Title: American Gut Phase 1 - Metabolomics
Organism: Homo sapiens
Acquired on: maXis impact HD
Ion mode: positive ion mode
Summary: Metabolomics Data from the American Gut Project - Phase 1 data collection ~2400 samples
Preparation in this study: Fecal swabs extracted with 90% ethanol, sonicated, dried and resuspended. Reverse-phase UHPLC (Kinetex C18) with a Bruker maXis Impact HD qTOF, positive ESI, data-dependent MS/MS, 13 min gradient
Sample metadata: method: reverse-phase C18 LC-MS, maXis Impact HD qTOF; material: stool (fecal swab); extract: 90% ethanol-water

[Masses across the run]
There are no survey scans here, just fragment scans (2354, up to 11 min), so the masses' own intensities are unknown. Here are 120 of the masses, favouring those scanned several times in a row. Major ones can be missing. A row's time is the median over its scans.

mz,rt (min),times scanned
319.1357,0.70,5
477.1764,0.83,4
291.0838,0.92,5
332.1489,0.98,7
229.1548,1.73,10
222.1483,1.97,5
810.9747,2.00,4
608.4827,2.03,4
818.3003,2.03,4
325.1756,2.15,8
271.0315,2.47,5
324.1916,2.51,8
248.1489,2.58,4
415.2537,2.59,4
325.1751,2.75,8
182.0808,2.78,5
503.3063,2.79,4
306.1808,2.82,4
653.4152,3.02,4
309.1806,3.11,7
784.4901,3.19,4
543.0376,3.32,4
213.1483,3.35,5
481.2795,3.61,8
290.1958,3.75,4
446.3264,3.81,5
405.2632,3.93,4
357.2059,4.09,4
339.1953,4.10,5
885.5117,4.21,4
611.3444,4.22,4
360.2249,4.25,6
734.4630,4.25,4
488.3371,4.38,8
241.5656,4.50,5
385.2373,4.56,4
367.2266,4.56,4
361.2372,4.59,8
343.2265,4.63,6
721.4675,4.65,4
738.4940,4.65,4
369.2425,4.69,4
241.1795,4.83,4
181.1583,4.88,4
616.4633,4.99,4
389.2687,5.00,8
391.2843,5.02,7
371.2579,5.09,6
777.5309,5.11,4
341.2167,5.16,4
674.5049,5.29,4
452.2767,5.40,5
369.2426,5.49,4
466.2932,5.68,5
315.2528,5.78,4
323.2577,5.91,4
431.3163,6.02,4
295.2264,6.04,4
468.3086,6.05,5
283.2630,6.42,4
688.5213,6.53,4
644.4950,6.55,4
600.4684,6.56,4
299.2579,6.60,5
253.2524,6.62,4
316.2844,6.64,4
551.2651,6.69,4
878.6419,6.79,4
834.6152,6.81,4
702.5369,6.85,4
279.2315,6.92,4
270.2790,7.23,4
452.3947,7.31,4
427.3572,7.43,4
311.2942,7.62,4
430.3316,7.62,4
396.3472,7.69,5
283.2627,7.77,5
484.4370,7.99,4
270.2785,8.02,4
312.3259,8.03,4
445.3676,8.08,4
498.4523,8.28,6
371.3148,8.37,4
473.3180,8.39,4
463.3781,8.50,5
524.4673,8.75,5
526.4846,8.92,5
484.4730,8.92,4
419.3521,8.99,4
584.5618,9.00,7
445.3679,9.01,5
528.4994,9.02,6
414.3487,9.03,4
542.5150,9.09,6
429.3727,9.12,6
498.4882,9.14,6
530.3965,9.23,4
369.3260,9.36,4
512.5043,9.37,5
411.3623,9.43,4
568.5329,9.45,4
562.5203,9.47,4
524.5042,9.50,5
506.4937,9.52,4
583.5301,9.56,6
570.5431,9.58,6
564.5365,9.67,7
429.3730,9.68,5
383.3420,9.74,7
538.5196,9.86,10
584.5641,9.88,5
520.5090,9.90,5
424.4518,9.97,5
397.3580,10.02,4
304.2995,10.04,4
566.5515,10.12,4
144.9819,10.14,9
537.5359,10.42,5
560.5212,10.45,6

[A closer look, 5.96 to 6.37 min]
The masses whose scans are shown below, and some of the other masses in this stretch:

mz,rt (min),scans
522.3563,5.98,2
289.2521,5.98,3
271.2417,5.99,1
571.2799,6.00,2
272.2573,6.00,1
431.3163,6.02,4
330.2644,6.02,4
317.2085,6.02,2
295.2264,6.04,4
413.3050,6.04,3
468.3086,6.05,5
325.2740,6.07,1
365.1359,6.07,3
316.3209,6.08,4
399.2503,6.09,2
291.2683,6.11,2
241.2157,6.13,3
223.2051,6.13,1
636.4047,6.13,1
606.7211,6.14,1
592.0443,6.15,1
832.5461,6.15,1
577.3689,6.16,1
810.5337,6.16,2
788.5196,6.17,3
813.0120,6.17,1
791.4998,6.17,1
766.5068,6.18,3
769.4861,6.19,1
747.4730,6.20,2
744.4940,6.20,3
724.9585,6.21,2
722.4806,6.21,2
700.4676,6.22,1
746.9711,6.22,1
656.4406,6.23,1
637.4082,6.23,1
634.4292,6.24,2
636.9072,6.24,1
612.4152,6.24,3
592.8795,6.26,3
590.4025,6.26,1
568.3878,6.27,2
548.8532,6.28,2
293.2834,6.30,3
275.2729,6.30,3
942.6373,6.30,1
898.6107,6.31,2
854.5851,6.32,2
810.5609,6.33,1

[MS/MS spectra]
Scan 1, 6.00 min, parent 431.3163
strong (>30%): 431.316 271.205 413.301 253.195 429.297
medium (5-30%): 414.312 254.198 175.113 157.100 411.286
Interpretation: Ion formula C27H43O4+; adduct and structure open. This scan alone may not settle the call.

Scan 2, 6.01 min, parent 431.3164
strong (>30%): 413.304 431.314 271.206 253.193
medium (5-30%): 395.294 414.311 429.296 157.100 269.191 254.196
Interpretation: Ion formula C27H43O4+; adduct and structure open. This scan alone may not settle the call.
Assigned peaks:
271.206 C19H27O+ loss of C8H16O3
395.294 C27H39O2+ loss of 2 H2O
413.304 C27H41O3+ loss of H2O
414.311 C27H42O3+•
431.314 C27H43O4+ (precursor)

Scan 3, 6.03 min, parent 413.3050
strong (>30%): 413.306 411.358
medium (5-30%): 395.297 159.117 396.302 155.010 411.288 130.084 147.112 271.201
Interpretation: Low-mass fragments fit 159.117 C12H15+, 147.112 C6H15N2O2+. No formula scored well. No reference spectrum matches.

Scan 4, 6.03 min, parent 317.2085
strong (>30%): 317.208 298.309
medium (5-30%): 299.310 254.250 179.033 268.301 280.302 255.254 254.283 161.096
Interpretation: Ion formula C18H30NaO3+; adduct and structure open. Another ion of the same compound would help confirm this.

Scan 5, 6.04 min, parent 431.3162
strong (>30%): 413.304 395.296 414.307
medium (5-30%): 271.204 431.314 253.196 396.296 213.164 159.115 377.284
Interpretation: Ion formula C27H43O4+; adduct and structure open. This scan alone may not settle the call.
Assigned peaks:
213.164 C16H21+
253.196 C19H25+ loss of C8H18O4
271.204 C19H27O+ loss of C8H16O3
377.284 C27H37O+ loss of 3 H2O
413.304 C27H41O3+ loss of H2O
431.314 C27H43O4+ (precursor)

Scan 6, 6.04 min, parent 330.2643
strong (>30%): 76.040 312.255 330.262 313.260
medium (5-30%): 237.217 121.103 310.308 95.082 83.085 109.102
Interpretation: Tentative composition C18H36NO4+. This scan alone may not settle the call.

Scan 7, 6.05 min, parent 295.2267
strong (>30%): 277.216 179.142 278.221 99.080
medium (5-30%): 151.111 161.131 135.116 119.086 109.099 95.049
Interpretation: Ion formula C18H31O3+; adduct and structure open. This scan alone may not settle the call.

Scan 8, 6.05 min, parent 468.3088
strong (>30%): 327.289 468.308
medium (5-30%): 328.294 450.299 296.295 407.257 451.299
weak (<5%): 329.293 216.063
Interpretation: Ion formula C22H47NO7P+; adduct and structure open. Likely class: Glycerophospholipids.
Assigned peaks:
296.295 C19H38NO+ loss of C3H9O6P
327.289 C20H39O3+ loss of C2H8NO4P
450.299 C22H45NO6P+ loss of H2O
468.308 C22H47NO7P+ (precursor)

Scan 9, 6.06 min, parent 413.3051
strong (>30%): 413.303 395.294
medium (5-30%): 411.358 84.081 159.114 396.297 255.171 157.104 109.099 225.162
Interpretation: Precursor loses H2O to 395.294. Low-mass fragments fit 84.081 C5H10N+. No formula scored well. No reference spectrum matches.

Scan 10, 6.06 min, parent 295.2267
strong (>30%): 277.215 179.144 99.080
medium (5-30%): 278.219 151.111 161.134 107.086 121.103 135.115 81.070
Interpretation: Ion formula C18H31O3+; adduct and structure open. This scan alone may not settle the call.
Assigned peaks:
81.070 C6H9+
99.080 C6H11O+ loss of C12H20O2
107.086 C8H11+ loss of C10H20O3
151.111 C10H15O+ loss of C8H16O2
277.215 C18H29O2+ loss of H2O

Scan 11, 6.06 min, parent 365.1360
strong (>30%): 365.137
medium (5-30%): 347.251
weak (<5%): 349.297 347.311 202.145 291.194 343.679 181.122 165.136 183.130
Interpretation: Tentative composition C20H22NaO5+. This scan alone may not settle the call.

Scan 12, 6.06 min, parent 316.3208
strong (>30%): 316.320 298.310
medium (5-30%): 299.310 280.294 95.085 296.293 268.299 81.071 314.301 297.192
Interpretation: C19H42NO2+; most likely C19H41NO2 as [M+H]+. No structure assigned.
Assigned peaks:
81.071 C6H9+
95.085 C7H11+
268.299 C18H38N+ loss of CH4O2
298.310 C19H40NO+ loss of H2O
316.320 C19H42NO2+ (precursor)

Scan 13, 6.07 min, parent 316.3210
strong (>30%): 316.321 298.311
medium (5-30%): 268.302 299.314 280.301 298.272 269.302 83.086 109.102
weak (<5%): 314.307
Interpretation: C19H42NO2+; most likely C19H41NO2 as [M+H]+. No structure assigned.
Assigned peaks:
83.086 C6H11+
109.102 C8H13+
298.311 C19H40NO+ loss of H2O
316.321 C19H42NO2+ (precursor)

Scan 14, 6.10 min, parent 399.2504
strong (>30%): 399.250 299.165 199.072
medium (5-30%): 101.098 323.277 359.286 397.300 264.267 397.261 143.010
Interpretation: Tentative composition C18H40O7P+.

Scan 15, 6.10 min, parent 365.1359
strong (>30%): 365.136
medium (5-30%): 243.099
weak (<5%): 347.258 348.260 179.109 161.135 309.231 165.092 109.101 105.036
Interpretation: Tentative composition C20H22NaO5+. This scan alone may not settle the call.

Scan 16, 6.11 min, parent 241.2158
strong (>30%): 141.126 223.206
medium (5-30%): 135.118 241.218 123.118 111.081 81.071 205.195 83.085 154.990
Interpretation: Ion formula C15H29O2+; adduct and structure open. Another ion of the same compound would help confirm this.

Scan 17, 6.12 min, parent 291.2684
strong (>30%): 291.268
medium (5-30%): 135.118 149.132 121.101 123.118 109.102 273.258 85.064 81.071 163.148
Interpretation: Ion formula C20H35O+; adduct and structure open.

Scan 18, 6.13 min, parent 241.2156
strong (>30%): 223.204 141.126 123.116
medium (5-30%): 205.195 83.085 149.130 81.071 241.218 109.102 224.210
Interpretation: Ion formula C15H29O2+; adduct and structure open. Another ion of the same compound would help confirm this.
Assigned peaks:
81.071 C6H9+ loss of C9H20O2
83.085 C6H11+ loss of C9H18O2
123.116 C9H15+ loss of C6H14O2
141.126 C9H17O+ loss of C6H12O
205.195 C15H25+ loss of 2 H2O
241.218 C15H29O2+ (precursor)

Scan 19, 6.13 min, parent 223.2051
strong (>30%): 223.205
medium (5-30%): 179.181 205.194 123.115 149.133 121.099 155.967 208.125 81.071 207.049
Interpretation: C15H27O+; most likely C15H26O as [M+H]+. No structure assigned.

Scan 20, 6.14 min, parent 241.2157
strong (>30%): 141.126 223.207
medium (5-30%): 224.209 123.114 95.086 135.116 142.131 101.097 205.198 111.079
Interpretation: Ion formula C15H29O2+; adduct and structure open. Another ion of the same compound would help confirm this.

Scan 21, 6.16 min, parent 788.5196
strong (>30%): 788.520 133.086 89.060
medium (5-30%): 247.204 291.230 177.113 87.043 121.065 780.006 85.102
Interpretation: Low-mass fragments fit 133.086 C6H13O3+, 121.065 C8H9O+, 89.060 C4H9O2+. No formula scored well. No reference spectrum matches.

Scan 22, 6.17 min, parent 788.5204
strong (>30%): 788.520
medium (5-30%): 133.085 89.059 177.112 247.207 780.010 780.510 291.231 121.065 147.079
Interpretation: Low-mass fragments fit 121.065 C8H9O+, 89.059 C4H9O2+. No formula scored well. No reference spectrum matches.

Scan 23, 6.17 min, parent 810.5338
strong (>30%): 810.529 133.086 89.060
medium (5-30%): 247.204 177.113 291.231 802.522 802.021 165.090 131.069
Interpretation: Low-mass fragments fit 133.086 C6H13O3+, 89.060 C4H9O2+. No formula scored well. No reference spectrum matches.

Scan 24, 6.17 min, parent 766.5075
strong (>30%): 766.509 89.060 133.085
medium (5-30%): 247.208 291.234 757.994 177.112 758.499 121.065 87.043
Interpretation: Low-mass fragments fit 121.065 C8H9O+, 89.060 C4H9O2+, 87.043 C4H7O2+. No formula scored well. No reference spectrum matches.

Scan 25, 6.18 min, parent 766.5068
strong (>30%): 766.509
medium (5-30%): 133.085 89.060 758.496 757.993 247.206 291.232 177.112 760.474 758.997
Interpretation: Low-mass fragments fit 89.060 C4H9O2+. No formula scored well. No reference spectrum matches.

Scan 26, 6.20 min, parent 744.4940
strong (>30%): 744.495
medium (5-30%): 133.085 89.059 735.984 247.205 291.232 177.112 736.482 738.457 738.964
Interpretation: Low-mass fragments fit 89.059 C4H9O2+. No formula scored well. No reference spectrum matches.

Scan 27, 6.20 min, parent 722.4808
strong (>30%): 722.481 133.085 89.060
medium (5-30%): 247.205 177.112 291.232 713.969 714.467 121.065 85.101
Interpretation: Low-mass fragments fit 121.065 C8H9O+, 89.060 C4H9O2+, 85.101 C6H13+. Ranked ion formulas (unconfirmed): C40H68NO10+ 0.16. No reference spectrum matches.

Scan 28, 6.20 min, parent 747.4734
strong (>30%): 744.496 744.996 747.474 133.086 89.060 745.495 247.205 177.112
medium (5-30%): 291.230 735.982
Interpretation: Low-mass fragments fit 133.086 C6H13O3+, 89.060 C4H9O2+. No formula scored well. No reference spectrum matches.

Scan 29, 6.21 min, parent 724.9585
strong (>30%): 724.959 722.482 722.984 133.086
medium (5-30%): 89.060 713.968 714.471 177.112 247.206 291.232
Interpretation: Low-mass fragments fit 133.086 C6H13O3+, 89.060 C4H9O2+. No formula scored well. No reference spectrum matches.

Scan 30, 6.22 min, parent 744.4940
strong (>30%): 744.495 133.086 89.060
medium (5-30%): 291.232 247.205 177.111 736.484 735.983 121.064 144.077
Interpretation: Low-mass fragments fit 144.077 C5H10N3O2+, 133.086 C6H13O3+, 89.060 C4H9O2+. No formula scored well. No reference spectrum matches.

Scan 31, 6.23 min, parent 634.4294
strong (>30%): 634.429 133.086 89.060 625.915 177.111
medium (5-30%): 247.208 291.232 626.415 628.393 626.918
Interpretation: Low-mass fragments fit 133.086 C6H13O3+, 89.060 C4H9O2+. No formula scored well. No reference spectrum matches.

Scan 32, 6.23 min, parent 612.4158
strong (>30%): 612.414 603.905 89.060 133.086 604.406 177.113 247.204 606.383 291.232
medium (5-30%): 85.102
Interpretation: Low-mass fragments fit 133.086 C6H13O3+, 89.060 C4H9O2+. No formula scored well. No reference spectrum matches.

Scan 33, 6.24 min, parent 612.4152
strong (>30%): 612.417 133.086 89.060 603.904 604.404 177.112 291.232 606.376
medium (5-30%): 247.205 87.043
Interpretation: Low-mass fragments fit 133.086 C6H13O3+, 89.060 C4H9O2+. No formula scored well. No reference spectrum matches.

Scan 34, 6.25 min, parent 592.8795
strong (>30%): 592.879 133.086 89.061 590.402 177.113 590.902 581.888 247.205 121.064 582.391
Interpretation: No formula scored well. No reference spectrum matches.

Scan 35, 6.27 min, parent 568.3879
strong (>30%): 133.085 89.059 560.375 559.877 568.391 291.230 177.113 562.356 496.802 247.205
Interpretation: Low-mass fragments fit 89.059 C4H9O2+. No formula scored well. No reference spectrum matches.

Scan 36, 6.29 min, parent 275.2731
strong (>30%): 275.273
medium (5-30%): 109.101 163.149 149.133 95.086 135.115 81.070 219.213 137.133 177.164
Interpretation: Ion formula C20H35+; adduct and structure open. Another ion of the same compound would help confirm this.
Assigned peaks:
81.070 C6H9+ loss of C14H26
109.101 C8H13+ loss of C12H22
137.133 C10H17+ loss of C10H18
149.133 C11H17+ loss of C9H18
163.149 C12H19+ loss of C8H16
177.164 C13H21+ loss of C7H14
275.273 C20H35+ (precursor)

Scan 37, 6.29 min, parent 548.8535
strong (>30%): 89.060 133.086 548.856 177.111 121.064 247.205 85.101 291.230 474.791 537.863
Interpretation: Low-mass fragments fit 133.086 C6H13O3+, 89.060 C4H9O2+, 85.101 C6H13+. No formula scored well. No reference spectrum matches.

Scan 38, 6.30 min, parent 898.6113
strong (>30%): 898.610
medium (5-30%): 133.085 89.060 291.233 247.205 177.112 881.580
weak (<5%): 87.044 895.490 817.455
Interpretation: Tentatively CCCCCCCCCc1ccc(OCCOCCOCCOCCOCCOCCOCCOCCOCCOCCOCCOCCOCCOCCOCCO)cc1 or a related isomer (C45H84O16, [M+NH4]+).
Possible structures for C45H84O16 [M+NH4]+ (probability):
CCCCCCCCCc1ccc(OCCOCCOCCOCCOCCOCCOCCOCCOCCOCCOCCOCCOCCOCCOCCO)cc1 (0.39)
CCC(C)CCC(CC)c1ccc(OCCOCCOCCOCCOCCOCCOCCOCCOCCOCCOCCOCCOCCOCCOCCO)cc1 (0.04)
not listed (0.57)
Assigned peaks:
87.044 C4H7O2+
89.060 C4H9O2+
133.085 C6H13O3+
177.112 C8H17O4+
247.205 C17H27O+
291.233 C19H31O2+
881.580 C45H85O16+ loss of NH3
898.610 C45H88NO16+ (precursor)

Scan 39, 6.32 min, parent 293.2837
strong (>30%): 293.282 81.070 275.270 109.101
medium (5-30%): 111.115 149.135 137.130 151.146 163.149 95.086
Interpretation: Ion formula C20H37O+; adduct and structure open.

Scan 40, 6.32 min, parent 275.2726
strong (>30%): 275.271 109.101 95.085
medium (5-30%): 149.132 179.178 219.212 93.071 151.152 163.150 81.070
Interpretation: Low-mass fragments fit 149.132 C11H17+, 109.101 C8H13+, 95.085 C7H11+, 81.070 C6H9+. Ranked ion formulas (unconfirmed): C20H35+ 0.17. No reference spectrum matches.

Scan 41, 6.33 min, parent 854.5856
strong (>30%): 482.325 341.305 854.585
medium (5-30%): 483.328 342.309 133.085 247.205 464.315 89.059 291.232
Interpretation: Tentative composition C43H84NO15+. This scan alone may not settle the call.

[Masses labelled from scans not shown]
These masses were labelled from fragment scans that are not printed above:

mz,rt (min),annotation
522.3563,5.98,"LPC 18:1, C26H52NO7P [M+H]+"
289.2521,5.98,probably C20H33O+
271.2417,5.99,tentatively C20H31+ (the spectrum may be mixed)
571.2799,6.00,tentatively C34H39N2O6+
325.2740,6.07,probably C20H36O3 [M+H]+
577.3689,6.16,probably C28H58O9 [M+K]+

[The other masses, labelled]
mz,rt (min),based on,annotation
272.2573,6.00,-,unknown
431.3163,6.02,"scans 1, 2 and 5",probably C27H43O4+
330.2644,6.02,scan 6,tentatively C18H36NO4+
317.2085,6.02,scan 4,probably C18H30NaO3+
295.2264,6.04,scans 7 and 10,probably C18H31O3+
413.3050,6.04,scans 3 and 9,unknown
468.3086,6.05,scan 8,C22H47NO7P+
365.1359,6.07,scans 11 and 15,tentatively C20H22NaO5+
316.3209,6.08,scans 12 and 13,probably C19H41NO2 [M+H]+
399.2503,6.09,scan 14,tentatively C18H40O7P+
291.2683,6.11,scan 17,probably C20H35O+
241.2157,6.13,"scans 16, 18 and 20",probably C15H29O2+
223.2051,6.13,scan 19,probably C15H26O [M+H]+
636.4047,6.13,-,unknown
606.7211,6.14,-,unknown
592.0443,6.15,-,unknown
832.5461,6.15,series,"likely a PEG-type polymer or detergent, in a series 44.026 Da apart in neutral mass"
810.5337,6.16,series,"likely a PEG-type polymer or detergent, in a series 44.026 Da apart in neutral mass"
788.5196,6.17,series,"likely a PEG-type polymer or detergent, in a series 44.026 Da apart in neutral mass"
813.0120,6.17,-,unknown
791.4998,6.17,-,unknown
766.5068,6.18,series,"likely a PEG-type polymer or detergent, in a series 44.026 Da apart in neutral mass"
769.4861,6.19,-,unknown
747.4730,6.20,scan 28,unknown
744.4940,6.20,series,"likely a PEG-type polymer or detergent, in a series 44.026 Da apart in neutral mass"
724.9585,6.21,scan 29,unknown
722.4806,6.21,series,"likely a PEG-type polymer or detergent, in a series 44.026 Da apart in neutral mass"
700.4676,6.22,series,"likely a PEG-type polymer or detergent, in a series 44.026 Da apart in neutral mass"
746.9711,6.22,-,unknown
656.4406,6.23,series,"likely a PEG-type polymer or detergent, in a series 44.026 Da apart in neutral mass"
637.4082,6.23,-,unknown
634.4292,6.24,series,"likely a PEG-type polymer or detergent, in a series 44.026 Da apart in neutral mass"
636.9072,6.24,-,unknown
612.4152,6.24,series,"likely a PEG-type polymer or detergent, in a series 44.026 Da apart in neutral mass"
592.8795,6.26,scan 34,unknown
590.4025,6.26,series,"likely a PEG-type polymer or detergent, in a series 44.026 Da apart in neutral mass"
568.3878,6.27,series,"likely a PEG-type polymer or detergent, in a series 44.026 Da apart in neutral mass"
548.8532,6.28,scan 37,unknown
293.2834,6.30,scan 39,probably C20H37O+
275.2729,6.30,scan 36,probably C20H35+
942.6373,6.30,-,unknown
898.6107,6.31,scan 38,"tentatively CCCCCCCCCc1ccc(OCCOCCOCCOCCOCCOCCOCCOCCOCCOCCOCCOCCOCCOCCOCCO)cc1 or an isomer, C45H84O16 [M+NH4]+, usually a lab contaminant"
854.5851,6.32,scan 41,tentatively C43H84NO15+
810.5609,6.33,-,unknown